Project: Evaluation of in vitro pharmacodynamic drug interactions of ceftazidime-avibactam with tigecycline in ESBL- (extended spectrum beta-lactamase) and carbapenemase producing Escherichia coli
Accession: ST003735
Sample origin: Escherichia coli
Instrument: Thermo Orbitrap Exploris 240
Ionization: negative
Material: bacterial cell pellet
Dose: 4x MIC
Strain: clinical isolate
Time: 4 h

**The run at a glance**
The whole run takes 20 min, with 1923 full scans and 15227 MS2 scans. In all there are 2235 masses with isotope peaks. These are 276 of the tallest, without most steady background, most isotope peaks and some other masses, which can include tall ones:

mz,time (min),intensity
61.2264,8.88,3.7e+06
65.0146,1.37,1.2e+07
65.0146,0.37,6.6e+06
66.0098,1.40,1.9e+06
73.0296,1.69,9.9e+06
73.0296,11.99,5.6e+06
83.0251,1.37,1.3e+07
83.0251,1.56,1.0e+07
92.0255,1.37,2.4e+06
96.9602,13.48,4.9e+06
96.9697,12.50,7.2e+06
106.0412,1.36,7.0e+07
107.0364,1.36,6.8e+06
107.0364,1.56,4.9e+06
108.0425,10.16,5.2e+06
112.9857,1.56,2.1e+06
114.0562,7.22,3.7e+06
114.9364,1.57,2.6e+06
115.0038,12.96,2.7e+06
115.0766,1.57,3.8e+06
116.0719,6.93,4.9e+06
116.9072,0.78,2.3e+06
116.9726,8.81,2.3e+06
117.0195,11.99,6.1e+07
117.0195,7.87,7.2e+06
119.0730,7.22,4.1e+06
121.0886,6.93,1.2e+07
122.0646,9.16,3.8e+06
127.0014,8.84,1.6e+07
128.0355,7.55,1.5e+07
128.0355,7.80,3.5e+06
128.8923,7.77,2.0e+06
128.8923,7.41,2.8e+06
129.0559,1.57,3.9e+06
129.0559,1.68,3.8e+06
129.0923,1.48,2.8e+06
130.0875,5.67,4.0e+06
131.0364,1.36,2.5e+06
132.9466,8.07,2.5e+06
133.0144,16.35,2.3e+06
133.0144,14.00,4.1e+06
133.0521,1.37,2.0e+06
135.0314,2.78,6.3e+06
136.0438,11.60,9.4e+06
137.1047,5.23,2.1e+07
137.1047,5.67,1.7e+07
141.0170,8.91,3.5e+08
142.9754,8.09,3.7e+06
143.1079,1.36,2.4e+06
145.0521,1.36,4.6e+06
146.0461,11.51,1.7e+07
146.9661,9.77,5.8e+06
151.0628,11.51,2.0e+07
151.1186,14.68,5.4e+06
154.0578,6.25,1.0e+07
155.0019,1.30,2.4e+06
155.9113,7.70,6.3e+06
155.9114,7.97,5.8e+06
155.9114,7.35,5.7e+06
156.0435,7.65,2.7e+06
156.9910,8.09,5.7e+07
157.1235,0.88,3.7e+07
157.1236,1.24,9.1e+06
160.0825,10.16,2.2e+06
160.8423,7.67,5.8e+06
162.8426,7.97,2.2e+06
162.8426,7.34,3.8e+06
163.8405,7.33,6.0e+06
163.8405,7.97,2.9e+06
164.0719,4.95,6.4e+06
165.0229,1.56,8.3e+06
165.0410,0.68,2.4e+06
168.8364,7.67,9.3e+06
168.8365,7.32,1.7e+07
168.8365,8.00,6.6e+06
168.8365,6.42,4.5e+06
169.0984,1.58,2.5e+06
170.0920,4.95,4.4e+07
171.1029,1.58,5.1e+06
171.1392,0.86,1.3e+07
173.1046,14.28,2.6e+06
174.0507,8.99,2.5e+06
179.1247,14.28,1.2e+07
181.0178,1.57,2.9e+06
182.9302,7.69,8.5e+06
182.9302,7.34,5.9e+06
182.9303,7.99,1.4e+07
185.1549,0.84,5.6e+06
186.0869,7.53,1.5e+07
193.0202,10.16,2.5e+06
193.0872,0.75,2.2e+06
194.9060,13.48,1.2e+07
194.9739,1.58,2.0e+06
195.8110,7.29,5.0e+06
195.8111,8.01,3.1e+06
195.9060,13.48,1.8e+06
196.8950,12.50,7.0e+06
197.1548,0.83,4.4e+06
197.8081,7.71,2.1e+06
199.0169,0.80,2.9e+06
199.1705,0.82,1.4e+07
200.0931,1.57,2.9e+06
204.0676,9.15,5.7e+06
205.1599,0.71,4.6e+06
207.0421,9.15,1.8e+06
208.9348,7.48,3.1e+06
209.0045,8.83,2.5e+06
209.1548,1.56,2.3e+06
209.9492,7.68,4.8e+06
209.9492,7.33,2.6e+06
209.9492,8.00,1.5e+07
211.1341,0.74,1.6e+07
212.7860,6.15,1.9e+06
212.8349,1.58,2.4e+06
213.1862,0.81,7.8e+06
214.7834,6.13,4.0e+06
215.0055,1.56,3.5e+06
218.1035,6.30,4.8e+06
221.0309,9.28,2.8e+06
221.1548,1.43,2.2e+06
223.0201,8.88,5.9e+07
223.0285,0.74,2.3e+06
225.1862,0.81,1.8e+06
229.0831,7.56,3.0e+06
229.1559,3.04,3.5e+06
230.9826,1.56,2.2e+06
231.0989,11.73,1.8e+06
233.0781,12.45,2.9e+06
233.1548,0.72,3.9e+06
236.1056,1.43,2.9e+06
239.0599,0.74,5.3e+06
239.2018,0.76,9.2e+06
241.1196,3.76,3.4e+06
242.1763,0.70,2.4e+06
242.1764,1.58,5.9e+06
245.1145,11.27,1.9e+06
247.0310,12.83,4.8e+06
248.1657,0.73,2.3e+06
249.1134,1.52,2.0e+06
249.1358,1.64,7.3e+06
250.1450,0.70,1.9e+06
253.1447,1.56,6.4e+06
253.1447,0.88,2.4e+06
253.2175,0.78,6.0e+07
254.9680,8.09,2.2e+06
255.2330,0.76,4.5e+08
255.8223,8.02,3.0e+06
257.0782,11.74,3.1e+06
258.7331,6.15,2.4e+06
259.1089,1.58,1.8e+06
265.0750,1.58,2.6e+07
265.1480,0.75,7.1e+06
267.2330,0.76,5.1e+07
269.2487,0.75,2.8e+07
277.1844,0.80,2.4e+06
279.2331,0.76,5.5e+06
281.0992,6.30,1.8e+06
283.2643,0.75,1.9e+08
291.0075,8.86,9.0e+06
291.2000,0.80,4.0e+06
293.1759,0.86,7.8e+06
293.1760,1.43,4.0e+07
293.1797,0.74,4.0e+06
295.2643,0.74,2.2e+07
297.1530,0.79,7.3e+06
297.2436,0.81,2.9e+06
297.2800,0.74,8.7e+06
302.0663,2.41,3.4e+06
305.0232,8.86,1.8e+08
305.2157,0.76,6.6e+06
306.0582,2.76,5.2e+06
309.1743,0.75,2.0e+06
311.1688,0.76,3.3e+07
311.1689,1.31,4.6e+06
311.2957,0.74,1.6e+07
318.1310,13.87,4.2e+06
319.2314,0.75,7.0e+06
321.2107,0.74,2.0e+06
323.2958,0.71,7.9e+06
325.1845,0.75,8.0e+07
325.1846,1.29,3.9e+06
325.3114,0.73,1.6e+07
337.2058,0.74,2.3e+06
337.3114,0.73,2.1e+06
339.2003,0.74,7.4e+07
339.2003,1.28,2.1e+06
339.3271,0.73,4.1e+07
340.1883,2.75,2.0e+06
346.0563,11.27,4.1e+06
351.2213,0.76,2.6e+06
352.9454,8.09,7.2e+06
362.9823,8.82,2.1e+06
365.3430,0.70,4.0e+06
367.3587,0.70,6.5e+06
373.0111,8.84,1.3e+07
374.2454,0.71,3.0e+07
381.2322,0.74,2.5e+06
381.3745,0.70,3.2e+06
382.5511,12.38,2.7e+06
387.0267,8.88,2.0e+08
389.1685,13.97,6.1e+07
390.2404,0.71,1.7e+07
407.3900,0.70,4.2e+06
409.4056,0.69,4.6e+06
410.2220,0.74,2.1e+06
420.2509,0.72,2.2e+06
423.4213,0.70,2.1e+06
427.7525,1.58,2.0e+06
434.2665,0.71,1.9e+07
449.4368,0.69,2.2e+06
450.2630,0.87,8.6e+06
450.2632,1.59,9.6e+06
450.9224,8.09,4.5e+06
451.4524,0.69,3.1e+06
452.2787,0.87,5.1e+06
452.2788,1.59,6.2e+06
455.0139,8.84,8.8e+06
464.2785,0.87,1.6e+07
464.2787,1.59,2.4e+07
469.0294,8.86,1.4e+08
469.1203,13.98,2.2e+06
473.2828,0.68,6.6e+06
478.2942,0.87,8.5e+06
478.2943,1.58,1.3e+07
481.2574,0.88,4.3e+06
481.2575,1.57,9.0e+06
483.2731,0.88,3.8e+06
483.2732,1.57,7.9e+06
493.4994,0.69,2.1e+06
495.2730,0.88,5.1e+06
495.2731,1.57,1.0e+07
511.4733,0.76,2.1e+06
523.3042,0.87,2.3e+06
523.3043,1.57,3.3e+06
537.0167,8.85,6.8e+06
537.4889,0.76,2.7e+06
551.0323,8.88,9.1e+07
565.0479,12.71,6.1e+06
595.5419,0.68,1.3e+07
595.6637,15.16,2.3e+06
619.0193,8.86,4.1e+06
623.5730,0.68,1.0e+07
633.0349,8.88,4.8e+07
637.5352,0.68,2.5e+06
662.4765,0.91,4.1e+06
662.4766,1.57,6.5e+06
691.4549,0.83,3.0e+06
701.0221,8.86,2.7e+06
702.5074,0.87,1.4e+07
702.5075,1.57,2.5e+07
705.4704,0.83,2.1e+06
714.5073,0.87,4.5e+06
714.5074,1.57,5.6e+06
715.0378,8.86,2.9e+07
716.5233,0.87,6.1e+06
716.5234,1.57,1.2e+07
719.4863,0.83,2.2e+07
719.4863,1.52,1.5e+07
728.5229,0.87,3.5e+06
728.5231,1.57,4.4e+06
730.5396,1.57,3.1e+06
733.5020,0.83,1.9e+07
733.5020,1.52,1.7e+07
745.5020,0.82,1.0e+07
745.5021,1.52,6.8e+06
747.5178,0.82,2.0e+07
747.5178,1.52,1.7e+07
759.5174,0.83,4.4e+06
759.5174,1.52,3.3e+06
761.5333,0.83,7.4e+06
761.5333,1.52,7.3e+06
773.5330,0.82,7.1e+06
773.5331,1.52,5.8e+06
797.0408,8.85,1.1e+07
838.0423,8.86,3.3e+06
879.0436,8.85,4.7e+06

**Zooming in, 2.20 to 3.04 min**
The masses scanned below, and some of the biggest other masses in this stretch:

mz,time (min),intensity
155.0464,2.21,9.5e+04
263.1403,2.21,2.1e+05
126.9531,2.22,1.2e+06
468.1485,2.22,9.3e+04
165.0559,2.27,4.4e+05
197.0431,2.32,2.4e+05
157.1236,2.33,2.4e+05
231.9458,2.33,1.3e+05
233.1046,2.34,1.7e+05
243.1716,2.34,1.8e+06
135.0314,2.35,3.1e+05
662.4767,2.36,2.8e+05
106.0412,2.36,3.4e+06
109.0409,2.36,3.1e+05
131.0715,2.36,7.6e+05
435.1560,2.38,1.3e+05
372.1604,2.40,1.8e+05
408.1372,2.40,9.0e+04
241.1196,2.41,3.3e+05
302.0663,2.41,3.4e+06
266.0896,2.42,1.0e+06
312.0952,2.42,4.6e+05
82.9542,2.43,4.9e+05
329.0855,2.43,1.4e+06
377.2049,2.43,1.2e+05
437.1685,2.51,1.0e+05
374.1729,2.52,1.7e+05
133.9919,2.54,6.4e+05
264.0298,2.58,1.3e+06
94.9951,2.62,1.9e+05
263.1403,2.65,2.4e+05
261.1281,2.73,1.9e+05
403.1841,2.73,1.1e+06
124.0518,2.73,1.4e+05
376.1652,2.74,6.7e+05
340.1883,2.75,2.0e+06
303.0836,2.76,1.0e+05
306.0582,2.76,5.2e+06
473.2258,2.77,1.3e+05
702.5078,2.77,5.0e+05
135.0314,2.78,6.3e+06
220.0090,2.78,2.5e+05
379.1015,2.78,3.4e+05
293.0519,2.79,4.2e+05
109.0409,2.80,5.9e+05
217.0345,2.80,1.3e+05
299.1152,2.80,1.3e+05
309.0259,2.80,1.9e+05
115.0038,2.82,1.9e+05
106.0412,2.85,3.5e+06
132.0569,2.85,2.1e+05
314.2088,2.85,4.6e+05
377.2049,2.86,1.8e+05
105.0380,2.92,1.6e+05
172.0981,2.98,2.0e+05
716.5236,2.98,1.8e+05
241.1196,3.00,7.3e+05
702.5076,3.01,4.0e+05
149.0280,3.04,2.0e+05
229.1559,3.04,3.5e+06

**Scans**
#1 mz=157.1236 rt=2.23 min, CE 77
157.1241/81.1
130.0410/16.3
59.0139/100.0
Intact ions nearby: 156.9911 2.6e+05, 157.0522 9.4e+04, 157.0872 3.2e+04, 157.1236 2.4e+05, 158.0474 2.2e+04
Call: Likely formula C9H18O2 ([M-H]-, ion C9H17O2-). Estimated probability 0.97.
Possible structures for C9H18O2 [M-H]- (probability): 3,5,5-trimethyl-hexanoic acid, CC(CC(=O)O)CC(C)(C)C 10%; something else 90%
Assigned peaks: 59.0139 C2H3O2-; 157.1241 C9H17O2- precursor

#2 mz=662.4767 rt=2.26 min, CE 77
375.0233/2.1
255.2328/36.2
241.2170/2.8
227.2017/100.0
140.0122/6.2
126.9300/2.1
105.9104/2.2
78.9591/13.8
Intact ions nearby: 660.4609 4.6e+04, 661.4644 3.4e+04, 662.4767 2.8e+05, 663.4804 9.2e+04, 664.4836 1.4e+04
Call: [M-H]- of PE 14:0_16:0, C35H70NO8P (rule-based lipid annotation).
Assigned peaks: 78.9591 O3P-; 140.0122 C2H7NO4P-; 227.2017 C14H27O2-; 255.2328 C16H31O2-

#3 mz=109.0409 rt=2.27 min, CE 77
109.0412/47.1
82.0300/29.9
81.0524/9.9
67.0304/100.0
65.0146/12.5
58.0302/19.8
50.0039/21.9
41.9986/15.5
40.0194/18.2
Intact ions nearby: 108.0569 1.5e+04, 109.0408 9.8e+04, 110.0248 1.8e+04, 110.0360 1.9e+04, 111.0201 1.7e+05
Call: Likely formula C5H6N2O ([M-H]-, ion C5H5N2O-). Estimated probability 0.99.
Possible structures for C5H6N2O [M-H]- (probability): N-[(Z)-2-cyanoethenyl]acetamide, CC(=O)NC=CC#N 31%; N-(1-cyanoethenyl)acetamide, C=C(C#N)NC(C)=O 8%; something else 61%
Assigned peaks: 40.0194 C2H2N-; 41.9986 CNO-; 50.0039 C3N-; 65.0146 C3HN2-; 67.0304 C3H3N2-; 82.0300 C4H4NO-; 109.0412 C5H5N2O- precursor

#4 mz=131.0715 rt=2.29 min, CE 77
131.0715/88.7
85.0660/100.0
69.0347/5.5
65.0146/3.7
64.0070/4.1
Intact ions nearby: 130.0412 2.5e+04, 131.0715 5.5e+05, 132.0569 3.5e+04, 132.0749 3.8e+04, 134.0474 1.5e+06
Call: Ion formula C6H11O3-; adduct and structure open. Estimated probability 1.00.
Assigned peaks: 69.0347 C4H5O-; 85.0660 C5H9O-; 131.0715 C6H11O3- precursor

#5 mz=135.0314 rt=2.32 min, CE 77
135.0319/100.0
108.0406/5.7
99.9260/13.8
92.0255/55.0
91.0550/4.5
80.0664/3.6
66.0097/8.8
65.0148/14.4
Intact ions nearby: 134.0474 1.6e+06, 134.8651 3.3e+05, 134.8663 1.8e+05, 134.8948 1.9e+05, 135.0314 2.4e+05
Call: Ion formula C5H3N4O-; adduct and structure open. Estimated probability 1.00. Class: Imidazopyrimidines.
Assigned peaks: 65.0148 C3HN2-; 92.0255 C4H2N3-; 135.0319 C5H3N4O- precursor

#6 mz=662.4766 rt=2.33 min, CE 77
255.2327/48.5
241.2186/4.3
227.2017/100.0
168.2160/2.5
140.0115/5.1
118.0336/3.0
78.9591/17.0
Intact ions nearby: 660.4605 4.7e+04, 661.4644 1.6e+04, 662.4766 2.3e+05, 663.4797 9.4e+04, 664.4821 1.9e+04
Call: [M-H]- of PE 14:0_16:0, C35H70NO8P (rule-based lipid annotation).
Assigned peaks: 78.9591 O3P-; 140.0115 C2H7NO4P-; 227.2017 C14H27O2-; 255.2327 C16H31O2-

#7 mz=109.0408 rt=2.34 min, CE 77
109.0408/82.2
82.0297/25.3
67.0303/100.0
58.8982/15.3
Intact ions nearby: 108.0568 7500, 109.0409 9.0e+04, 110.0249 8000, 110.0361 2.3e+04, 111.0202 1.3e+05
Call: Likely formula C5H6N2O ([M-H]-, ion C5H5N2O-). Estimated probability 0.98.
Possible structures for C5H6N2O [M-H]- (probability): 1-Acetylimidazole, CC(=O)n1ccnc1 11%; something else 89%
Assigned peaks: 67.0303 C3H3N2-; 82.0297 C4H4NO-; 109.0408 C5H5N2O- precursor

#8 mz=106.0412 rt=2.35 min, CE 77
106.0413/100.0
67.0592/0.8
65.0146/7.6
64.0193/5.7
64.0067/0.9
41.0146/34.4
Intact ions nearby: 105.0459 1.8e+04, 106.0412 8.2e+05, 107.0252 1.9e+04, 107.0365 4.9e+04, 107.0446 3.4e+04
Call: Ion formula C5H4N3-; adduct and structure open. Possibly formed in the source. Estimated probability 1.00.
Assigned peaks: 64.0193 C4H2N-; 65.0146 C3HN2-; 106.0413 C5H4N3- precursor

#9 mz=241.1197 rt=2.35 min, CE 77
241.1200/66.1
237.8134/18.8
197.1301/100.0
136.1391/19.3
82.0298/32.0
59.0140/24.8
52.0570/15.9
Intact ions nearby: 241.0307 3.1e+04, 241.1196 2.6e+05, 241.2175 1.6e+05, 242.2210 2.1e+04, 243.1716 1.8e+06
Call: Likely formula C11H18N2O4 ([M-H]-, ion C11H17N2O4-). Estimated probability 0.91.
Assigned peaks: 59.0140 C2H3O2-; 82.0298 C4H4NO-; 197.1301 C10H17N2O2-; 241.1200 C11H17N2O4- precursor

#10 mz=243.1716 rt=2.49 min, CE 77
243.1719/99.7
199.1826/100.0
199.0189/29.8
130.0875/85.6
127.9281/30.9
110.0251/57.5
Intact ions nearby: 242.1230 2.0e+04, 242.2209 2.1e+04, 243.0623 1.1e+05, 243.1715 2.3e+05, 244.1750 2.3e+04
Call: Likely formula C12H24N2O3 ([M-H]-, ion C12H23N2O3-). Estimated probability 0.92.
Possible structures for C12H24N2O3 [M-H]- (probability): H-Leu-Ile-OH, CCC(C)C(NC(=O)C(N)CC(C)C)C(=O)O 29%; Leucylleucine, CC(C)CC(N)C(=O)NC(CC(C)C)C(=O)O 6%; CCC(C)C(NC(=O)CCCN(C)C)C(=O)O (in silico) 3%; CCCNC(C)C(=O)NC(C(=O)O)C(C)CC (in silico) 3%; something else 59%
Assigned peaks: 110.0251 C5H4NO2-; 130.0875 C6H12NO2-; 199.1826 C11H23N2O-; 243.1719 C12H23N2O3- precursor

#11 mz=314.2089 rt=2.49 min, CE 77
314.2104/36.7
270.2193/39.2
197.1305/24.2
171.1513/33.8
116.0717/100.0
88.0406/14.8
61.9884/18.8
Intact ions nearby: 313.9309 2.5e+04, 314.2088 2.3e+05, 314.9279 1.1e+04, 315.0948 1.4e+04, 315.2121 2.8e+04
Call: Ion formula C15H28N3O4-; adduct and structure open. Estimated probability 1.00.
Assigned peaks: 88.0406 C3H6NO2-; 116.0717 C5H10NO2-; 171.1513 C9H19N2O-; 197.1305 C10H17N2O2-; 270.2193 C14H28N3O2-; 314.2104 C15H28N3O4- precursor

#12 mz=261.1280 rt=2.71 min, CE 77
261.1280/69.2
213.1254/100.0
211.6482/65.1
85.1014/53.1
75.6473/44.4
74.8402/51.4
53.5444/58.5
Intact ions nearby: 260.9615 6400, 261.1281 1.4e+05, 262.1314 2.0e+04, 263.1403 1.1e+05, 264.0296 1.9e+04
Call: Ion formula C11H21N2O3S-; adduct and structure open. A better scan would help confirm this.

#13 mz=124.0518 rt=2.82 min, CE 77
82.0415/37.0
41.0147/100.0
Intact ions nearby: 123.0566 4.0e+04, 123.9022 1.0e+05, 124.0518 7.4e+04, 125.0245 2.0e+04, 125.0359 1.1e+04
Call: Likely formula C5H7N3O ([M-H]-, ion C5H6N3O-). Estimated probability 0.92.
Assigned peaks: 82.0415 C3H4N3-

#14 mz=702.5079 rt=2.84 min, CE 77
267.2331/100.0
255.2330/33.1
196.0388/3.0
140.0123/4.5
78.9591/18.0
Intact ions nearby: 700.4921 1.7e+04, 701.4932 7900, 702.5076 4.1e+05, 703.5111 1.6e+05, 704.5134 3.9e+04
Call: Lipid: PE 16:0_17:1 (C38H74NO8P, [M-H]-).
Assigned peaks: 78.9591 O3P-; 140.0123 C2H7NO4P-; 255.2330 C16H31O2-; 267.2331 C17H31O2-

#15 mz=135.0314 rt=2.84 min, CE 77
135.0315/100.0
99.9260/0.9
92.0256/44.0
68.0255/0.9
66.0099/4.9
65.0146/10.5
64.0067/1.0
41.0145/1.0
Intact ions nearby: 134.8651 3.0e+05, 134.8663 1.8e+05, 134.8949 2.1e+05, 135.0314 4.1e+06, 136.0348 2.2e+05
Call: Ion formula C5H3N4O-; adduct and structure open. Estimated probability 1.00.
Assigned peaks: 65.0146 C3HN2-; 92.0256 C4H2N3-; 135.0315 C5H3N4O- precursor

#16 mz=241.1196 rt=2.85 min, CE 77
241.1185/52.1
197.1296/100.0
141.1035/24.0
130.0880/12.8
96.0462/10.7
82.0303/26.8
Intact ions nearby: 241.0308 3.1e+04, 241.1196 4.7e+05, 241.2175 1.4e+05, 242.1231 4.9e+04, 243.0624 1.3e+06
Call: Likely formula C11H18N2O4 ([M-H]-, ion C11H17N2O4-). Estimated probability 0.98. Class: Carboxylic acids and derivatives.
Possible structures for C11H18N2O4 [M-H]- (probability): Pyroglutamylleucine, CC(C)CC(NC(=O)C1CCC(=O)N1)C(=O)O 41%; PyroglutamylIsoleucine, CCC(C)C(NC(=O)C1CCC(=O)N1)C(=O)O 28%; 2-[(5-oxopyrrolidine-2-carbonyl)amino]hexanoic acid, CCCCC(NC(=O)C1CCC(=O)N1)C(=O)O 5%; something else 26%
Assigned peaks: 82.0303 C4H4NO-; 96.0462 C5H6NO-; 130.0880 C6H12NO2-; 141.1035 C7H13N2O-; 197.1296 C10H17N2O2-; 241.1185 C11H17N2O4- precursor

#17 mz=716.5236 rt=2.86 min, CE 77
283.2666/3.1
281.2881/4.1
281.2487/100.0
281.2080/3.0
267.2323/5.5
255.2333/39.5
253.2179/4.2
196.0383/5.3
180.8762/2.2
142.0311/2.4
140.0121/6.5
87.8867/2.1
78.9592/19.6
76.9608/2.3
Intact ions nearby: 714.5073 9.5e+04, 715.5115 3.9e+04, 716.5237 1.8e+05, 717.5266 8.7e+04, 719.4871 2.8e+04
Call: Level 3: PE 16:0_18:1 | C39H76NO8P | [M-H]-.
Assigned peaks: 78.9592 O3P-; 140.0121 C2H7NO4P-; 196.0383 C5H11NO5P-; 253.2179 C16H29O2-; 255.2333 C16H31O2-; 267.2323 C17H31O2-; 281.2487 C18H33O2-

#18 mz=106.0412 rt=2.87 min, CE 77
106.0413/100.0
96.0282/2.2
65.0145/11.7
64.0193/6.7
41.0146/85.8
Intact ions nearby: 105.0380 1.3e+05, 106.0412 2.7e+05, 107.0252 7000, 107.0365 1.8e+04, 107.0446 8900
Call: Likely formula C5H5N3 ([M-H]-, ion C5H4N3-). Estimated probability 0.90.
Possible structures for C5H5N3 [M-H]- (probability): 5-ethynyl-1H-imidazol-2-amine, C#Cc1cnc(N)[nH]1 11%; CC(CC#N)=NC#N (in silico) 4%; something else 85%
Assigned peaks: 64.0193 C4H2N-; 65.0145 C3HN2-; 106.0413 C5H4N3- precursor

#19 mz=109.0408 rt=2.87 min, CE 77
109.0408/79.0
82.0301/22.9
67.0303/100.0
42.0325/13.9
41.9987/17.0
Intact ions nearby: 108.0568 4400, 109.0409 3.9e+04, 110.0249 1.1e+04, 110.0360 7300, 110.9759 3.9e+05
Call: Likely formula C5H6N2O ([M-H]-, ion C5H5N2O-). Estimated probability 0.99.
Possible structures for C5H6N2O [M-H]- (probability): N-(1-cyanoethenyl)acetamide, C=C(C#N)NC(C)=O 9%; 1-(1H-pyrazol-4-yl)ethanone, CC(=O)c1cn[nH]c1 9%; something else 82%
Assigned peaks: 41.9987 CNO-; 67.0303 C3H3N2-; 82.0301 C4H4NO-; 109.0408 C5H5N2O- precursor

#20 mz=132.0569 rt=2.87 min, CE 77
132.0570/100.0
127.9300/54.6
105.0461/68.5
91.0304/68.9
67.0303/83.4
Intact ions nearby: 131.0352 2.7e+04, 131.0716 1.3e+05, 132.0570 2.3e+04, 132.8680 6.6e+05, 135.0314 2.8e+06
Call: Likely formula C7H7N3 ([M-H]-, ion C7H6N3-). Estimated probability 0.92.
Possible structures for C7H7N3 [M-H]- (probability): 4-(1H-imidazol-5-yl)but-3-enenitrile, N#CCC=Cc1cnc[nH]1 15%; 4-(1H-imidazol-2-yl)but-3-enenitrile, N#CCC=Cc1ncc[nH]1 6%; 4-(1H-pyrazol-5-yl)but-3-enenitrile, N#CCC=Cc1ccn[nH]1 6%; 4-(1H-imidazol-2-yl)but-2-enenitrile, N#CC=CCc1ncc[nH]1 4%; something else 69%
Assigned peaks: 67.0303 C3H3N2-; 91.0304 C5H3N2-; 105.0461 C6H5N2-; 132.0570 C7H6N3- precursor

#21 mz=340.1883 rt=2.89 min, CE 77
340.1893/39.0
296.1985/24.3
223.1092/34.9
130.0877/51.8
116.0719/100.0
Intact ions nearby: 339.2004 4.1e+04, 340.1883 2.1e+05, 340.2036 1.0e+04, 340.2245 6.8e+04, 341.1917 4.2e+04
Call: Ion formula C16H26N3O5-; adduct and structure open. Estimated probability 0.99.
Assigned peaks: 116.0719 C5H10NO2-; 130.0877 C6H12NO2-; 223.1092 C11H15N2O3-; 296.1985 C15H26N3O3-; 340.1893 C16H26N3O5- precursor

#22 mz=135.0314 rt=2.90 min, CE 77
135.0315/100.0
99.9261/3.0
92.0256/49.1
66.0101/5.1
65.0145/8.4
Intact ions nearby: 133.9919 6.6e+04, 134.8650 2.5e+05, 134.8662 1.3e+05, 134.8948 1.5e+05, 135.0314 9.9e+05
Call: Ion formula C5H3N4O-; adduct and structure open. Estimated probability 1.00.
Assigned peaks: 65.0145 C3HN2-; 92.0256 C4H2N3-; 135.0315 C5H3N4O- precursor

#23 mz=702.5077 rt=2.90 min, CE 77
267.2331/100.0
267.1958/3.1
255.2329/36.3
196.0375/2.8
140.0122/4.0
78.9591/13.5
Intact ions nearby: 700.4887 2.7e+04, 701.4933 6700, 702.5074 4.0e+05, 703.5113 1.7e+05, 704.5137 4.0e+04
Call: [M-H]- of PE 16:0_17:1, C38H74NO8P (rule-based lipid annotation).
Assigned peaks: 78.9591 O3P-; 140.0122 C2H7NO4P-; 255.2329 C16H31O2-; 267.2331 C17H31O2-

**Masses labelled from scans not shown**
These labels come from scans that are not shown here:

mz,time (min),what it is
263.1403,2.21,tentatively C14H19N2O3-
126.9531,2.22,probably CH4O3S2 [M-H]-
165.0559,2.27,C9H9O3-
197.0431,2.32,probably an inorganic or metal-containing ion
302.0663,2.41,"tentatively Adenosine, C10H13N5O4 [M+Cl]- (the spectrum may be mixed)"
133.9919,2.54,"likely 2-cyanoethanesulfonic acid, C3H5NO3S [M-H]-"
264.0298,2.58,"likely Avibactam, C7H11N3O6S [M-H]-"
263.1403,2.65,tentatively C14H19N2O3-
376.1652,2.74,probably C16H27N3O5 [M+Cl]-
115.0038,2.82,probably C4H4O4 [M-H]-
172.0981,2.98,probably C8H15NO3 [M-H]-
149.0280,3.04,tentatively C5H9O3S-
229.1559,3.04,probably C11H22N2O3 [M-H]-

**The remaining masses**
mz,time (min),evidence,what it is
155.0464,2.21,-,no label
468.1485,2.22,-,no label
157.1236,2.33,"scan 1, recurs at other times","probably C9H18O2 [M-H]- (perhaps background, or a peak's tail)"
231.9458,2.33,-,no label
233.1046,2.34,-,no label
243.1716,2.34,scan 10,probably C12H24N2O3 [M-H]-
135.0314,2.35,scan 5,C5H3N4O-
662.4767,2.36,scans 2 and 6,"PE 14:0_16:0, C35H70NO8P [M-H]-"
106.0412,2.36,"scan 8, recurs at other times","C5H4N3- (perhaps background, or a peak's tail)"
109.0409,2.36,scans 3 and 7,probably C5H6N2O [M-H]-
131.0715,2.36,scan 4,C6H11O3-
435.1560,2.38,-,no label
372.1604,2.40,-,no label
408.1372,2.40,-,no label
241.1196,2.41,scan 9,probably C11H18N2O4 [M-H]-
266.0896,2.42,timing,probably [M-H]- of the molecule that gives 302.0663 (tentatively Adenosine)
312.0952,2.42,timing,probably [M+HCOO]- of the molecule that gives 302.0663 (tentatively Adenosine)
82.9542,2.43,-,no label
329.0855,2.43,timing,probably [M+NO3]- of the molecule that gives 302.0663 (tentatively Adenosine)
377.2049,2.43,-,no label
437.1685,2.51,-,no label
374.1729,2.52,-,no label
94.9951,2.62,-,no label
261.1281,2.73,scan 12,probably C11H21N2O3S-
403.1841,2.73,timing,probably [M+NO3]- of the molecule that gives 376.1652 (C16H27N3O5)
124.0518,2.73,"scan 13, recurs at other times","probably C5H7N3O [M-H]- (perhaps background, or a peak's tail)"
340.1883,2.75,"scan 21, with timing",probably [M-H]- of the molecule that gives 376.1652 (C16H27N3O5)
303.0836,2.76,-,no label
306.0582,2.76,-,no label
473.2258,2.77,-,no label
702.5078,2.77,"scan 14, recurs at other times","PE 16:0_17:1, C38H74NO8P [M-H]- (perhaps background, or a peak's tail)"
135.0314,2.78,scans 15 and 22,"C5H3N4O-, which with 217.0345 and 293.0519 fits [M-H]- of C5H4N4O"
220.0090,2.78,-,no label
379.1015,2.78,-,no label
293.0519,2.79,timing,probably [2M+Na-2H]- of the molecule that gives 135.0314 (C5H4N4O)
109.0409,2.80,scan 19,probably C5H6N2O [M-H]-
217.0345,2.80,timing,probably [M-H+CH3COONa]- of the molecule that gives 135.0314 (C5H4N4O)
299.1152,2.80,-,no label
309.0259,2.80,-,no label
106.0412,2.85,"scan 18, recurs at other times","probably C5H5N3 [M-H]- (perhaps background, or a peak's tail)"
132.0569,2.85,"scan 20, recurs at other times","probably C7H7N3 [M-H]- (perhaps background, or a peak's tail)"
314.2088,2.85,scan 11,C15H28N3O4-
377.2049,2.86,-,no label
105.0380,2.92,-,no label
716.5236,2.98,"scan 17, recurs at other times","PE 16:0_18:1, C39H76NO8P [M-H]- (perhaps background, or a peak's tail)"
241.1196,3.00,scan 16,probably C11H18N2O4 [M-H]-
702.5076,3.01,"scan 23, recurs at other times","PE 16:0_17:1, C38H74NO8P [M-H]- (perhaps background, or a peak's tail)"

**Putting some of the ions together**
- At 2.41 min, 4 masses probably come from one molecule, tentatively Adenosine (C10H13N5O4): 302.0663 [M+Cl]-, 266.0896 [M-H]-, 312.0952 [M+HCOO]- and 329.0855 [M+NO3]-.
- At 2.74 min, 3 masses probably come from one molecule, C16H27N3O5: 376.1652 [M+Cl]-, 340.1883 [M-H]- and 403.1841 [M+NO3]-.
- At 2.78 min, 3 masses probably come from one molecule, C5H4N4O: 135.0314 [M-H]-, 217.0345 [M-H+CH3COONa]- and 293.0519 [2M+Na-2H]-.